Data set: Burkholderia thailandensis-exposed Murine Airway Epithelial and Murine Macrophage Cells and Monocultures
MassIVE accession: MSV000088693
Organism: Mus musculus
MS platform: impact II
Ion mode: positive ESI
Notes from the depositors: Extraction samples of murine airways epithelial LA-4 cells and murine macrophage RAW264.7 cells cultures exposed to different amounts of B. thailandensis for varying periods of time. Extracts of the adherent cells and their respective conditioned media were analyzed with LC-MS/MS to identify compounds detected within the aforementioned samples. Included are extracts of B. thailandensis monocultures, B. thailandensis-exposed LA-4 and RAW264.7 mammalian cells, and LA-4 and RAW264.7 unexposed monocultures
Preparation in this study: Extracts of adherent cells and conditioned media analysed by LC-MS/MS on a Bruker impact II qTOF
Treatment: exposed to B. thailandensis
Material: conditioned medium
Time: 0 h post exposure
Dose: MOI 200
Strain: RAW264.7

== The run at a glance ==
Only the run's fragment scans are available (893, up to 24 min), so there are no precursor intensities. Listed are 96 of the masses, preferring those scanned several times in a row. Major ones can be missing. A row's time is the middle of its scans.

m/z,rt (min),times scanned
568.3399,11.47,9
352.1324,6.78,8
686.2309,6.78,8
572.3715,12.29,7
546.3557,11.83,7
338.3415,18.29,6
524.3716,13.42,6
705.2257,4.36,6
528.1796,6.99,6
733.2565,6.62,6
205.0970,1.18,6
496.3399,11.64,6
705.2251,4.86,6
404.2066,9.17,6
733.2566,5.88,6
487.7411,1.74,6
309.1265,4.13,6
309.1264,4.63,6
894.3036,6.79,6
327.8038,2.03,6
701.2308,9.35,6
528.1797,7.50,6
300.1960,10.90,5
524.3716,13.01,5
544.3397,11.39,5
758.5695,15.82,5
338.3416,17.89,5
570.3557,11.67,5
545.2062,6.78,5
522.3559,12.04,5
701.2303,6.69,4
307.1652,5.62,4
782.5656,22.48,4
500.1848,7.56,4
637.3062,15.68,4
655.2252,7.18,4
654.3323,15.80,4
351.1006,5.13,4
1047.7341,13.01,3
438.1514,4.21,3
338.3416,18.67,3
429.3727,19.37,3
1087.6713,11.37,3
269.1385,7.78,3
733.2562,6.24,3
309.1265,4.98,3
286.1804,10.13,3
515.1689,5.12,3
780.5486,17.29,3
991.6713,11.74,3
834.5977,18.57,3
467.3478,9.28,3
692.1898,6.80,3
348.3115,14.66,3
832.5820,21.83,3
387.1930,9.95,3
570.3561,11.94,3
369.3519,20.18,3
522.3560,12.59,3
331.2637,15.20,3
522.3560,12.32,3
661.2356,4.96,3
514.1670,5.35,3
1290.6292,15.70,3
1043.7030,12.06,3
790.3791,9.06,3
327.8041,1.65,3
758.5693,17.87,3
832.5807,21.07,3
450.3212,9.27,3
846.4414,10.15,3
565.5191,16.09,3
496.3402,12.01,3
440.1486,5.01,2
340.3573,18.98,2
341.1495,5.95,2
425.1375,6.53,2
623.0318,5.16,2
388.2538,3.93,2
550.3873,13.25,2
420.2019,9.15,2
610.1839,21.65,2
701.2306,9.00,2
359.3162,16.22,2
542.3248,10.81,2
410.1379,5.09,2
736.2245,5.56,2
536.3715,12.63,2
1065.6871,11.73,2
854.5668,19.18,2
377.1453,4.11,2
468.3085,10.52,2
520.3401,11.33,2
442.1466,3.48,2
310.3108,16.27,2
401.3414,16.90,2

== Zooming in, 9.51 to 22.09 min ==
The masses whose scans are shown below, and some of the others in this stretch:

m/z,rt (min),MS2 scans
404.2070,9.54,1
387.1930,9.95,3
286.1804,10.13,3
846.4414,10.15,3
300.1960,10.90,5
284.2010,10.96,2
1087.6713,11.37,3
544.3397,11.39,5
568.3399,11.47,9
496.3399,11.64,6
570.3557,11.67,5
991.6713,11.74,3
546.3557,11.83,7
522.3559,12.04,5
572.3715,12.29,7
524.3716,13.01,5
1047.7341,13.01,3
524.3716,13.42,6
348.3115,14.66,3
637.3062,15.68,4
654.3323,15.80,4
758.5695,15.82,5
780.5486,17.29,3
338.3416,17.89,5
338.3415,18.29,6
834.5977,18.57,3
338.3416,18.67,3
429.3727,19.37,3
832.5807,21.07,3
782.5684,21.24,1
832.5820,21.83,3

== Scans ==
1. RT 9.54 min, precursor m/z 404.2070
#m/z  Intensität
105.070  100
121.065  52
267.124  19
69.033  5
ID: Tentatively Prazobind, COc1cc2nc(N3CCN(C(=O)C4=CC5C=CC4CC5)CC3)nc(N)c2cc1OC (C23H27N5O3, [M+H-H2O]+). (p = 0.52).
Peak assignments:
- 267.124: C15H15N4O+
- 121.065: C8H9O+
- 105.070: C8H9+
- 69.033: C4H5O+
Chance of each structure for C23H27N5O3 [M+H-H2O]+:
- Prazobind, COc1cc2nc(N3CCN(C(=O)C4=CC5C=CC4CC5)CC3)nc(N)c2cc1OC: 0.52
- other: 0.48

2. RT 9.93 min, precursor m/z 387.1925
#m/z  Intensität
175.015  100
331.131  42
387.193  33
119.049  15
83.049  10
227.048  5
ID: Small ions: 83.049 C5H7O+. Formula candidates: C19H32O6P+, score 0.23. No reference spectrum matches.

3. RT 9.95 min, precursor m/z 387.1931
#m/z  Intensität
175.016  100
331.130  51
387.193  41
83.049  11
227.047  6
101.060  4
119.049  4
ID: Losses from the precursor: C4H8 to 331.130. Formula candidates: C19H32O6P+, score 0.54; C24H28NaO3+, score 0.09. If right, neutral C19H31O6P, [M+H]+. Under C19H32O6P+: fragments: 331.130 C15H24O6P+, 227.047 C10H12O4P+, 175.016 C6H8O4P+, 119.049 C8H7O+, 101.060 C5H9O2+, 83.049 C5H7O+. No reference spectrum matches.

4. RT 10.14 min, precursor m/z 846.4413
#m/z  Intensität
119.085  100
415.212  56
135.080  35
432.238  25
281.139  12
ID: Small ions: 135.080 C9H11O+, 119.085 C9H11+. No confident formula. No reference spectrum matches.

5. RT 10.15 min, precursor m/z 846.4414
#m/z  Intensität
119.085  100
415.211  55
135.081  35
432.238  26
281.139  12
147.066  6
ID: Small ions: 135.081 C9H11O+, 119.085 C9H11+. No confident formula. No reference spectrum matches.

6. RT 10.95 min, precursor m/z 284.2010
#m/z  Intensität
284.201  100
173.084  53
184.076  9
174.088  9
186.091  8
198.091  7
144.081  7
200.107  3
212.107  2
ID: Tentatively 3-methyl-2-[(E)-non-2-enyl]-1H-quinolin-4-one, CCCCCCC=CCc1[nH]c2ccccc2c(=O)c1C (C19H25NO, [M+H]+). (p = 0.62).
Peak assignments:
- 284.201: precursor
- 212.107: C14H14NO+ loss of C5H12
- 200.107: C13H14NO+ loss of C6H12
- 198.091: C13H12NO+ loss of C6H14
- 186.091: C12H12NO+ loss of C7H14
- 184.076: C12H10NO+
- 173.084: C11H11NO+•
- 144.081: C10H10N+
Chance of each structure for C19H25NO [M+H]+:
- 3-methyl-2-[(E)-non-2-enyl]-1H-quinolin-4-one, CCCCCCC=CCc1[nH]c2ccccc2c(=O)c1C: 0.62
- 2-methyl-3-[(Z)-non-2-enyl]-1H-quinolin-4-one, CCCCCCC=CCc1c(C)[nH]c2ccccc2c1=O: 0.06
- other: 0.32

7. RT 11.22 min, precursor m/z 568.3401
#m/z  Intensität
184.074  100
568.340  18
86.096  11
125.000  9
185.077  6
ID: Probably LPC 22:6, C30H50NO7P, as [M+H]+. (p = 0.84).
Peak assignments:
- 568.340: precursor
- 184.074: C5H15NO4P+
- 125.000: C2H6O4P+
- 86.096: C5H12N+

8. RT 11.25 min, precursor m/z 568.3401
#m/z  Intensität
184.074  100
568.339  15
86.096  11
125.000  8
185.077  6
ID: Probably LPC 22:6, C30H50NO7P, as [M+H]+. (p = 0.84).
Peak assignments:
- 568.339: precursor
- 184.074: C5H15NO4P+
- 125.000: C2H6O4P+
- 86.096: C5H12N+

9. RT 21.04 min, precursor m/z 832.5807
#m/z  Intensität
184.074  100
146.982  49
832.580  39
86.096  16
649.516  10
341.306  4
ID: Probably PC 40:7, C48H82NO8P, as [M+H]+. A better scan would help confirm this. (p = 0.76).
Peak assignments:
- 832.580: precursor
- 184.074: C5H15NO4P+
- 86.096: C5H12N+

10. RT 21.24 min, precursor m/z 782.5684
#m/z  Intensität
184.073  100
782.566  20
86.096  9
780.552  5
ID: C44H81NO8P+; most likely C44H80NO8P as [M+H]+. No structure assigned. (p = 0.94). Likely class: Glycerophospholipids.
Peak assignments:
- 782.566: precursor
- 184.073: C5H15NO4P+
- 86.096: C5H12N+

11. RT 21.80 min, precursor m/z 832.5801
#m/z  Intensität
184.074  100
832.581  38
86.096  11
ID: Ion formula probably C48H83NO8P+. (p = 0.68).
Peak assignments:
- 832.581: precursor
- 184.074: C5H15NO4P+
- 86.096: C5H12N+

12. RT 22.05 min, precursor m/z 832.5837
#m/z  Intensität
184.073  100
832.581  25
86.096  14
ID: Ion formula probably C48H83NO8P+. (p = 0.68).
Peak assignments:
- 832.581: precursor
- 184.073: C5H15NO4P+
- 86.096: C5H12N+

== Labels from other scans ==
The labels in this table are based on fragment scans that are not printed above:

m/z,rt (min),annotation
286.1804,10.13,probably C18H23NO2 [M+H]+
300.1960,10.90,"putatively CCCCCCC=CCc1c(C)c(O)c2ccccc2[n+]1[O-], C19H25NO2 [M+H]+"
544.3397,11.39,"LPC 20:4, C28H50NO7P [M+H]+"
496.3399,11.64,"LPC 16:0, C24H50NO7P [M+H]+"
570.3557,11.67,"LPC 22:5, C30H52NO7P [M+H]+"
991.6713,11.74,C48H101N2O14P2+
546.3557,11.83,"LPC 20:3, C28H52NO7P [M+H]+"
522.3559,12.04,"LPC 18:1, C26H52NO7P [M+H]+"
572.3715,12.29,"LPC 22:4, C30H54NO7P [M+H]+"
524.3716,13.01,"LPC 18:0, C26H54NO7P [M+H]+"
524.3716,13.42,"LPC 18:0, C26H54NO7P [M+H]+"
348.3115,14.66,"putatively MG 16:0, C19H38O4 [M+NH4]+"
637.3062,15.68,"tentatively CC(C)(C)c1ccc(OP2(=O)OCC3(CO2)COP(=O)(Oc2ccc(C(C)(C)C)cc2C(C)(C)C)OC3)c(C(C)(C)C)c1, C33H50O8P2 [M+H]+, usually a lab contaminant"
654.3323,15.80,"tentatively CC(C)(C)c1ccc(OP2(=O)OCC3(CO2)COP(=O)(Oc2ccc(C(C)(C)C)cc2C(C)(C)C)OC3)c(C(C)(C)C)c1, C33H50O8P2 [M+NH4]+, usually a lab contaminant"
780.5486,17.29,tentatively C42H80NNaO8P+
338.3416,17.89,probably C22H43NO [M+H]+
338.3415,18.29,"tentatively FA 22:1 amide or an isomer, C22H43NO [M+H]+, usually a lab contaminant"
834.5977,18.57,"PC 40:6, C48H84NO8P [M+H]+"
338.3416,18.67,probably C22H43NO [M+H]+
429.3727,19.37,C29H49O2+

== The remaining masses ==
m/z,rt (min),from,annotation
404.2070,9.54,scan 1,"tentatively Prazobind, C23H27N5O3 [M+H-H2O]+"
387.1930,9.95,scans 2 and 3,unassigned
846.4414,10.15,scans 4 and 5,unassigned
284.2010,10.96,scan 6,"tentatively 3-methyl-2-[(E)-non-2-enyl]-1H-quinolin-4-one, C19H25NO [M+H]+"
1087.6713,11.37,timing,probably [2M+H]+ of the molecule that gives 544.3397 (LPC 20:4)
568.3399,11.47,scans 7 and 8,"likely LPC 22:6, C30H50NO7P [M+H]+"
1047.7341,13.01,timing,probably [2M+H]+ of the molecule that gives 524.3716 (LPC 18:0)
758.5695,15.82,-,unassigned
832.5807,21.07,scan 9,"likely PC 40:7, C48H82NO8P [M+H]+"
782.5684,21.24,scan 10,probably C44H80NO8P [M+H]+
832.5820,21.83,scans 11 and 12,tentatively C48H83NO8P+

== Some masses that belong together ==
- At 11.39 min, 2 masses probably come from one molecule, LPC 20:4 (C28H50NO7P): 544.3397 [M+H]+ and 1087.6713 [2M+H]+.
- At 13.01 min, 2 masses probably come from one molecule, LPC 18:0 (C26H54NO7P): 524.3716 [M+H]+ and 1047.7341 [2M+H]+.